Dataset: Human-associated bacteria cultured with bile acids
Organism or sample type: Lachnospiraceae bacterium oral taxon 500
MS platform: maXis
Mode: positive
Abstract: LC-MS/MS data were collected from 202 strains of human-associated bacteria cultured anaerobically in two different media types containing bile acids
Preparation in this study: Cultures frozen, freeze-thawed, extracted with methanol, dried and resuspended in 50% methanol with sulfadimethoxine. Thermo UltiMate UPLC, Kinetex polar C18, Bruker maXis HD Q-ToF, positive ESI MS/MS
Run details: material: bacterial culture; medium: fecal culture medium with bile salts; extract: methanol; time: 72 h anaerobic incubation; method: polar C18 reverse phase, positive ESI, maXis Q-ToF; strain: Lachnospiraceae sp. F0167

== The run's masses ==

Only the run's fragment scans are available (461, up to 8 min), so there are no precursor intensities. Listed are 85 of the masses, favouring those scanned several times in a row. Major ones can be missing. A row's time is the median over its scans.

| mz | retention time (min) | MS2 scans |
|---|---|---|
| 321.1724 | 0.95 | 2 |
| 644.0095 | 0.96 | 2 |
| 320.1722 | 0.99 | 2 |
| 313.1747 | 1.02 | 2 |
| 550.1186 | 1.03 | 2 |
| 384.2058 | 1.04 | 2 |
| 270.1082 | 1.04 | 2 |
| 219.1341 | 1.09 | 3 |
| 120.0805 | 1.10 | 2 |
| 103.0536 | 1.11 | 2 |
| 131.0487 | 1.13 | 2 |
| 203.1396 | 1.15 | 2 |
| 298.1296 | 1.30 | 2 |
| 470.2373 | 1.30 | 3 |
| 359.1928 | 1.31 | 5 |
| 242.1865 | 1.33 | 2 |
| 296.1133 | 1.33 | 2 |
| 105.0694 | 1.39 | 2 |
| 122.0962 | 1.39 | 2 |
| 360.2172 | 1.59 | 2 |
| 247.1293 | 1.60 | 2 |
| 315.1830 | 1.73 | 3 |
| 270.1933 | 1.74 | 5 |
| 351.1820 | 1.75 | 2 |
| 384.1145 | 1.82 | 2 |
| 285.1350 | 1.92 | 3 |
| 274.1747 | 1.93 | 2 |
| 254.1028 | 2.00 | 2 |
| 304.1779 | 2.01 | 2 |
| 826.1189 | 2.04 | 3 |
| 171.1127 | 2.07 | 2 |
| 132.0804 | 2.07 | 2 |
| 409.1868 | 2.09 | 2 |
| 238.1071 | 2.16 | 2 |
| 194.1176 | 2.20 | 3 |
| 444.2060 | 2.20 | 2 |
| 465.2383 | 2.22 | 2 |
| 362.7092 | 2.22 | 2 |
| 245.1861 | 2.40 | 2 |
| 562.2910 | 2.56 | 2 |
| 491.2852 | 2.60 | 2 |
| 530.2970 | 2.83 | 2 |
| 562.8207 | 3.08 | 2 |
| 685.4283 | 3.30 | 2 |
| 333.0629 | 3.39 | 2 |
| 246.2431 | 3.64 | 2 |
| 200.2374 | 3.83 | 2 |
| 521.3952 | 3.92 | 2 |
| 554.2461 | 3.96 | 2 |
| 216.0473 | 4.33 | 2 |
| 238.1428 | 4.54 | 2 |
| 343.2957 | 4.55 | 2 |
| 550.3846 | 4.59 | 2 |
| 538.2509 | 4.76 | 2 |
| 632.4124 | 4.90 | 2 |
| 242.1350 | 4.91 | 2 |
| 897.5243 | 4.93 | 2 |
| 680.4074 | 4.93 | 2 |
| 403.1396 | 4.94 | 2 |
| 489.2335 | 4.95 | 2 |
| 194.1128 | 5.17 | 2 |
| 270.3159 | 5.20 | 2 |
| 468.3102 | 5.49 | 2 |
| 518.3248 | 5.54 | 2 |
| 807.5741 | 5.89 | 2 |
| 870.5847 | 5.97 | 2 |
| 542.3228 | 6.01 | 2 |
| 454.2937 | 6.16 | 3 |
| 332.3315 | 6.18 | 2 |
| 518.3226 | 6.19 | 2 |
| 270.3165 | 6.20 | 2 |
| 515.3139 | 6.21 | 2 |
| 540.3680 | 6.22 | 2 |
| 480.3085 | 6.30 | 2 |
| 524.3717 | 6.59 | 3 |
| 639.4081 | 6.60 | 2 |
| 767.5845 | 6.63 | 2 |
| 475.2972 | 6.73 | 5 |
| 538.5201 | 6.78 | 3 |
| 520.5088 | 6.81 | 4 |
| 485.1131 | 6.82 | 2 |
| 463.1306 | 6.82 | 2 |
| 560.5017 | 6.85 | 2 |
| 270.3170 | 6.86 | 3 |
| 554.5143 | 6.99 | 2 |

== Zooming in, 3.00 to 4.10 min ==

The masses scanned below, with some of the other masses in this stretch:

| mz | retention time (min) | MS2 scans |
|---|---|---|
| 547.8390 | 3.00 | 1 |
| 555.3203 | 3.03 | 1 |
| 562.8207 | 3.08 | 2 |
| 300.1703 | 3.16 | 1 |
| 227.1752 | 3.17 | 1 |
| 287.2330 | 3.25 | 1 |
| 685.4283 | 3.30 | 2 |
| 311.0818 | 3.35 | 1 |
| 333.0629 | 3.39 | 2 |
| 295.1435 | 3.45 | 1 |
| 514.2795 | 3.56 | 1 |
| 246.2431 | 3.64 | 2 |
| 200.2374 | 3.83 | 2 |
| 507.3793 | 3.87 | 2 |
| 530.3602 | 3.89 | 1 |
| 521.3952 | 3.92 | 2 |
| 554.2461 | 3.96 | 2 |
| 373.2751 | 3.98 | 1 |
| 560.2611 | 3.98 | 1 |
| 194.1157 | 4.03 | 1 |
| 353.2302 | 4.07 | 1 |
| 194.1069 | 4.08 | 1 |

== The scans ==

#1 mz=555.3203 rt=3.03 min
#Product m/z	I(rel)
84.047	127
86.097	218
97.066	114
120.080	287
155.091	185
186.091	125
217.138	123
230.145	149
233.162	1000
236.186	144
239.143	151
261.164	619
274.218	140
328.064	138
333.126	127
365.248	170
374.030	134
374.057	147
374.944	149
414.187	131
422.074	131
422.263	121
Tentative composition C30H43N4O6+. This scan alone may not settle the call.
Peaks: 86.097 = C5H12N+; 120.080 = C8H10N+; 186.091 = C12H12NO+; 236.186 = C11H26NO4+; 239.143 = C17H19O+; 261.164 = C20H21+; 365.248 = C25H33O2+ (loss of C5H10N4O4); 414.187 = C21H26N4O5+•; 422.263 = C22H36N3O5+ (loss of C8H7NO)

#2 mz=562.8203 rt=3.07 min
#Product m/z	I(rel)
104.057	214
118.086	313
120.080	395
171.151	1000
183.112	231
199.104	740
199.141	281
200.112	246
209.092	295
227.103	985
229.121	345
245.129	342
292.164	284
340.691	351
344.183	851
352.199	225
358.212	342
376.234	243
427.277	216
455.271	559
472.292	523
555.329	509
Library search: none. No confident formula. Small ions: 120.080 C8H10N+, 118.086 C5H12NO2+. Possible markers: 120.080 (phenylalanine immonium).

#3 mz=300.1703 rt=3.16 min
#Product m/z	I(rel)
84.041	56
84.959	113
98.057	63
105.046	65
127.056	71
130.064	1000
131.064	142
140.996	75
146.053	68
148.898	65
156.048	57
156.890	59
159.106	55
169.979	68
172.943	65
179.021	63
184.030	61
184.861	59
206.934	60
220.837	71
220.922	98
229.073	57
Ion C17H22N3O2+, likely [M+H]+ of C17H21N3O2; structure open.
Peaks: 130.064 = C9H8N+ (loss of C8H14N2O2)

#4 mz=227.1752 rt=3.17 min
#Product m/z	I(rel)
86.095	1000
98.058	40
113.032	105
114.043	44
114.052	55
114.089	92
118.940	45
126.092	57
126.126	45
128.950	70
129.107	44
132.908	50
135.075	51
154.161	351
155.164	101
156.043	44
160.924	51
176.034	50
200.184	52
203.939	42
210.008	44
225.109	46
Tentative composition C12H23N2O2+. Class: Carboxylic acids and derivatives.
Peaks: 86.095 = C5H12N+ (loss of C7H11NO2); 126.092 = C7H12NO+ (loss of C5H11NO)
Candidates, with the chance of each: Cyclo-(Leu-Ile), CCC(C)C1N=C(O)C(CC(C)C)N=C1O as [M+H]+ 15%; Cyclo(L-leucyl-leucyl), CC(C)CC1NC(=O)C(CC(C)C)NC1=O as [M+H]+ 10%; Leucylleucine, CC(C)CC(N)C(=O)NC(CC(C)C)C(=O)O as [M+H-H2O]+ 4%; other 71%

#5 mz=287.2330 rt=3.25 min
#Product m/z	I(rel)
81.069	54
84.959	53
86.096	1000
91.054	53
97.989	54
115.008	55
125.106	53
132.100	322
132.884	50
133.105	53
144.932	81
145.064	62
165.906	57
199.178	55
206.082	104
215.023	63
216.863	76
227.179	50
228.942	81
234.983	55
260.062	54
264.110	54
Ion C15H31N2O3+, likely [M+H]+ of C15H30N2O3; structure open.
Peaks: 86.096 = C5H12N+; 91.054 = C7H7+; 125.106 = C7H13N2+ (loss of C8H18O3); 145.064 = C10H9O+

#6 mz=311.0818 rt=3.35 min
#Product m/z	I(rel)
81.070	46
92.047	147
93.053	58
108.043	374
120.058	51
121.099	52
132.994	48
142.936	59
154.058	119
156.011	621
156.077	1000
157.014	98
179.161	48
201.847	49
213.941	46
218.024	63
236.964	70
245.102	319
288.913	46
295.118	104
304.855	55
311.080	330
[M+H]+ of C12H14N4O4S. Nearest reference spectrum Sulfadimethoxine, COc1cc(NS(=O)(=O)c2ccc(N)cc2)nc(OC)n1; the fit is partial, so an isomer is as likely. Ambiguous: Sulfadoxine (COc1ncnc(NS(=O)(=O)c2ccc(N)cc2)c1OC) fits too. Class: Benzene and substituted derivatives.
Peaks: 108.043 = C4H4N4+•; 156.011 = C6H6NO2S+ (loss of C6H9N3O2); 156.077 = C6H10N3O2+ (loss of C6H5NO2S); 245.102 = C12H13N4O2+ (loss of H2O2S); 311.080 = C12H15N4O4S+ (precursor)

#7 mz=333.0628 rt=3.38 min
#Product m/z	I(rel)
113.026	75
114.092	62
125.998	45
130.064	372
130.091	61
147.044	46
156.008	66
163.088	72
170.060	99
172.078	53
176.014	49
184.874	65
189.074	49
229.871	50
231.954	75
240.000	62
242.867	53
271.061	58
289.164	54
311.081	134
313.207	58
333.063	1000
Elutes with scan 6, and together they fit one molecule, C12H14N4O4S, as [M+H]+ there and [M+Na]+ here. So this ion is probably C12H14N4NaO4S+.

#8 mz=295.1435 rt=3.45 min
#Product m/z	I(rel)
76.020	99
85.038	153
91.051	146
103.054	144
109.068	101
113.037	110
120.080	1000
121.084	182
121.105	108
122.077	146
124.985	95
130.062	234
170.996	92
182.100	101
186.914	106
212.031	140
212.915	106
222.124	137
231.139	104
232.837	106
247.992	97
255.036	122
Tentative composition C18H19N2O2+.

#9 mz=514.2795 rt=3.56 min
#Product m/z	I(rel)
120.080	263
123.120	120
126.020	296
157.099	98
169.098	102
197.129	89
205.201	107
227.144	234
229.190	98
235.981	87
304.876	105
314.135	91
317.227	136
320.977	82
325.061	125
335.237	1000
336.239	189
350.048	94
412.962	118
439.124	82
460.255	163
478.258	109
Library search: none. No confident formula. Precursor loses 2 H2O to 478.258. Small ions: 120.080 C8H10N+. Possible markers: 120.080 (phenylalanine immonium).

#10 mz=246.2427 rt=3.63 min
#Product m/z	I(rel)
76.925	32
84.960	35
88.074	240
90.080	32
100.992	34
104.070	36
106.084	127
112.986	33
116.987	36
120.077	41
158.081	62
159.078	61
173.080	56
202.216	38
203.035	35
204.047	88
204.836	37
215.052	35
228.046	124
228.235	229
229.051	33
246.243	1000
Tentative composition C14H32NO2+.

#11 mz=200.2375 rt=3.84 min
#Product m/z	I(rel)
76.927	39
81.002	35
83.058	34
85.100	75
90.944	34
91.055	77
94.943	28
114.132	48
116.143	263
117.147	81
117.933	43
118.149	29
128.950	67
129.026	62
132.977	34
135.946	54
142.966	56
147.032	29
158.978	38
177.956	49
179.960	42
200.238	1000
Tentative composition C13H30N+.

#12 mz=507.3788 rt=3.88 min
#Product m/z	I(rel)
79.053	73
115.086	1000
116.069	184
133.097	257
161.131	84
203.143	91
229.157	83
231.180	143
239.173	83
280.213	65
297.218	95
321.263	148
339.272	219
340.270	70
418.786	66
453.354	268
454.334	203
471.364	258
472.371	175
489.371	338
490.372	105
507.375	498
Ion C29H51N2O5+, likely [M+H]+ of C29H50N2O5; structure open. This scan alone may not settle the call.
Peaks: 115.086 = C5H11N2O+; 133.097 = C5H13N2O2+; 203.143 = C14H19O+; 229.157 = C16H21O+; 280.213 = C13H30NO5+; 297.218 = C16H29N2O3+; 321.263 = C17H37O5+ (loss of C12H14N2); 489.371 = C29H49N2O4+ (loss of H2O); 507.375 = C29H51N2O5+ (precursor)

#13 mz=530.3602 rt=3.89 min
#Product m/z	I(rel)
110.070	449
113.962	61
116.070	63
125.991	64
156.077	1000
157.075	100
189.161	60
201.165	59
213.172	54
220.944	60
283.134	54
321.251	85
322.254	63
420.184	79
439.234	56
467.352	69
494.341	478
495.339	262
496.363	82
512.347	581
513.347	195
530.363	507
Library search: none. No confident formula. Precursor loses H2O to 512.347. Small ions: 157.075 C10H9N2+, 116.070 C5H10NO2+, 110.070 C5H8N3+. Possible markers: 110.070 (histidine immonium).

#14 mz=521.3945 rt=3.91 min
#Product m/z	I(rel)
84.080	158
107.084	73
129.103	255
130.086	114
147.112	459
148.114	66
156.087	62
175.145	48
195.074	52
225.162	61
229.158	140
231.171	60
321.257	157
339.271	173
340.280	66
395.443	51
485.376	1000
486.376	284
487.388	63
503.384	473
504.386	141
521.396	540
Composition C30H53N2O5+; not identified further.

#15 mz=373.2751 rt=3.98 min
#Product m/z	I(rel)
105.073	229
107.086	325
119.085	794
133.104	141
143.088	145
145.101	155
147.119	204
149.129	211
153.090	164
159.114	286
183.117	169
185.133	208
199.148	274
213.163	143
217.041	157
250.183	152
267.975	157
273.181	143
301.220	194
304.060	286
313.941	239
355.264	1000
Composition C24H37O3+; not identified further. Some main peaks are unassigned, so the spectrum may be mixed.

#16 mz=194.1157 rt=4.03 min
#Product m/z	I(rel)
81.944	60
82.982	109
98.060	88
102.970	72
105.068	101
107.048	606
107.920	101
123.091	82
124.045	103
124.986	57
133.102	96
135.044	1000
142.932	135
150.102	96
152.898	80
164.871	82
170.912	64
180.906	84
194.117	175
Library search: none. No confident formula. Small ions: 150.102 C8H12N3+, 123.091 C7H11N2+.

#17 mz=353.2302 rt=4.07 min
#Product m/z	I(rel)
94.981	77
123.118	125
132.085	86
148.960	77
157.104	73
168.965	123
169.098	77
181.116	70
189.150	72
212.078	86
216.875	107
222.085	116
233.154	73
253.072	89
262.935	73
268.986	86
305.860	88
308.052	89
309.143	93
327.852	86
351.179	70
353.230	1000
Tentative composition C20H33O5+. This scan alone may not settle the call.

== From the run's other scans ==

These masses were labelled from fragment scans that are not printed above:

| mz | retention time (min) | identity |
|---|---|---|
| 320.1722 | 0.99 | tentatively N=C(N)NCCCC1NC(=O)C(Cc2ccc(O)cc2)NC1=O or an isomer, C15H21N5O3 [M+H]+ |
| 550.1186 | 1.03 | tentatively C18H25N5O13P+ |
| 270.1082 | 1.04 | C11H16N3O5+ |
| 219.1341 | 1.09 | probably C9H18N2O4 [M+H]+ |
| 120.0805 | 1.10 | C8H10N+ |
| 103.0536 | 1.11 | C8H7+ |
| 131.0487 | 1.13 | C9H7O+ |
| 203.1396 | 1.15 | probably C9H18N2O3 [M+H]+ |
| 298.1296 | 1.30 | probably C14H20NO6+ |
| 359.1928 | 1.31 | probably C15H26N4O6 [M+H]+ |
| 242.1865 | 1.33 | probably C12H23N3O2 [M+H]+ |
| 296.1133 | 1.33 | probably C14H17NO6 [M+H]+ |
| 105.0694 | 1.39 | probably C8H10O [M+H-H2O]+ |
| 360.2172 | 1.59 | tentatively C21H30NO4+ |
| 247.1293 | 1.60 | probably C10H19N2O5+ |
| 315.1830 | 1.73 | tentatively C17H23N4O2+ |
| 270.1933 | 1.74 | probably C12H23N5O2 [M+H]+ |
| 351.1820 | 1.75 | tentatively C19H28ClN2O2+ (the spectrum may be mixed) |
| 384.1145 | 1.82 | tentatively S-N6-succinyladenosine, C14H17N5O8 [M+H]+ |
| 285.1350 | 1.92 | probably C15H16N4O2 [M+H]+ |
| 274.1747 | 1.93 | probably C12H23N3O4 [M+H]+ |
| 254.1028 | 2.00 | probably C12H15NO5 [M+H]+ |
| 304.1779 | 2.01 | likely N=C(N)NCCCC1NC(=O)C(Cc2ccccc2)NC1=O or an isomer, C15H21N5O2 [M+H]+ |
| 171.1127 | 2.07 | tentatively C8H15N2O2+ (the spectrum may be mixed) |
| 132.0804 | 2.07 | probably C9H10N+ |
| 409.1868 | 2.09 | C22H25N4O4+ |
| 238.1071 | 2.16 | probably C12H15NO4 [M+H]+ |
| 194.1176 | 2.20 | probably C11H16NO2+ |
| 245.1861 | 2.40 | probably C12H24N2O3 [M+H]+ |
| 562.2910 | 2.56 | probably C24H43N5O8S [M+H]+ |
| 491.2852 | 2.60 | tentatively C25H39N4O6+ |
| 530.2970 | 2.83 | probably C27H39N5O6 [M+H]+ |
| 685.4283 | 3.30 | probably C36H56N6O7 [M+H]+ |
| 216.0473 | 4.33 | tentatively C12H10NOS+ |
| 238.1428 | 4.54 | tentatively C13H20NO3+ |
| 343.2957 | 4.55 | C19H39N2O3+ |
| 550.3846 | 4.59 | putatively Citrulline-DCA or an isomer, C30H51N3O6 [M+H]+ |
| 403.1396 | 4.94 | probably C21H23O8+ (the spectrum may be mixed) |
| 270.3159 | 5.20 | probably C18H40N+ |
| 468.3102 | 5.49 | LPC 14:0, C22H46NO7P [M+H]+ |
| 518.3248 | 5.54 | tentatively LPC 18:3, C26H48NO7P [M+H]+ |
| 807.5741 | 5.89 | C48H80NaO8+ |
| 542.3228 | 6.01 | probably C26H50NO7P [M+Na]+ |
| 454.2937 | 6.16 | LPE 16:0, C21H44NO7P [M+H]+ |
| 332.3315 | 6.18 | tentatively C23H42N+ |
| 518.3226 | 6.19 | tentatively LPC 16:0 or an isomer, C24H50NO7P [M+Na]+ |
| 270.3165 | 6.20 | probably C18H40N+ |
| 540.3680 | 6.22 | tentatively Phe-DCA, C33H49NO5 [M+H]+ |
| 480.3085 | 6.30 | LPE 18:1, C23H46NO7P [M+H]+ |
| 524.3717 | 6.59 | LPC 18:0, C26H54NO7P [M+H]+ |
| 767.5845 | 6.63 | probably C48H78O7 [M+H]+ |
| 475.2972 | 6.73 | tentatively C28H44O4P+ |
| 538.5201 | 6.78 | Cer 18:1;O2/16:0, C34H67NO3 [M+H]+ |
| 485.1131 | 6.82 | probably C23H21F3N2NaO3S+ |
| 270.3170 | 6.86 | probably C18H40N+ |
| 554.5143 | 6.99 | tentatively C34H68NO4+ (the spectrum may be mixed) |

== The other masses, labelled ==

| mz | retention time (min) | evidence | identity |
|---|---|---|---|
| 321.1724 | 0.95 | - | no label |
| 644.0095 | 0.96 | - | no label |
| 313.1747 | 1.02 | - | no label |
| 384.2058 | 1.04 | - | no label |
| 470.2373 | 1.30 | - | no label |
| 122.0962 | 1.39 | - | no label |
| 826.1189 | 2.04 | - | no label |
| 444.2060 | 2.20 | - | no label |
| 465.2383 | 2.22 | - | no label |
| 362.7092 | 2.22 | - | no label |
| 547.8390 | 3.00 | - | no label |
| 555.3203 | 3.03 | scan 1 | tentatively C30H43N4O6+ |
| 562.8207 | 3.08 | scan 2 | no label |
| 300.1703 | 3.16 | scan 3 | probably C17H21N3O2 [M+H]+ |
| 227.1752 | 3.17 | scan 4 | tentatively C12H23N2O2+ |
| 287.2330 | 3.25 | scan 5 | probably C15H30N2O3 [M+H]+ |
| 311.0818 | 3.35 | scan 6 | tentatively Sulfadimethoxine or an isomer, C12H14N4O4S [M+H]+, often an added standard |
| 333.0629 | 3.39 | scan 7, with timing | probably [M+Na]+ of the molecule that gives 311.0818 (tentatively Sulfadimethoxine or an isomer), often an added standard |
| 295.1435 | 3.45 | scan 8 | tentatively C18H19N2O2+ |
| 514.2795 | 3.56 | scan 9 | no label |
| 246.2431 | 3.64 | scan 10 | tentatively C14H32NO2+ |
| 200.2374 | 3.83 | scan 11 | tentatively C13H30N+ |
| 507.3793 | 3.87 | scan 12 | probably C29H50N2O5 [M+H]+ |
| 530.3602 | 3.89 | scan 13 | no label |
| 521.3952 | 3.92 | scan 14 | probably C30H53N2O5+ |
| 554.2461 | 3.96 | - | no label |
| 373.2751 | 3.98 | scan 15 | probably C24H37O3+ (the spectrum may be mixed) |
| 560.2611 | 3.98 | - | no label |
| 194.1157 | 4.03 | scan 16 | no label |
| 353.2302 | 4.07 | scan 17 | tentatively C20H33O5+ |
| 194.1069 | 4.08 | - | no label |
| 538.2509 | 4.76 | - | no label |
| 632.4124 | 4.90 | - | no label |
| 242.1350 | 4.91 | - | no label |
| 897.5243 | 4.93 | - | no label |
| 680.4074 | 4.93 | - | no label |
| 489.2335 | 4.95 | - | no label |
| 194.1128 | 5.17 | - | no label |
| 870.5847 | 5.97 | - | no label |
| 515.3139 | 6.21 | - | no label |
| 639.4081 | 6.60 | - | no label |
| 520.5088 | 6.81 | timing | probably [M+H-H2O]+ of the molecule that gives 538.5201 (Cer 18:1;O2/16:0) |
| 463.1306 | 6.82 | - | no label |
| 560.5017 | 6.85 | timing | probably [M+Na]+ of the molecule that gives 538.5201 (Cer 18:1;O2/16:0) |

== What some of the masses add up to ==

- At 3.35 min, 2 masses probably come from one molecule, tentatively Sulfadimethoxine or an isomer (C12H14N4O4S), often an added standard: 311.0818 [M+H]+ and 333.0629 [M+Na]+.
- At 6.78 min, 3 masses probably come from one molecule, Cer 18:1;O2/16:0 (C34H67NO3): 538.5201 [M+H]+, 560.5017 [M+Na]+ and 520.5088 [M+H-H2O]+.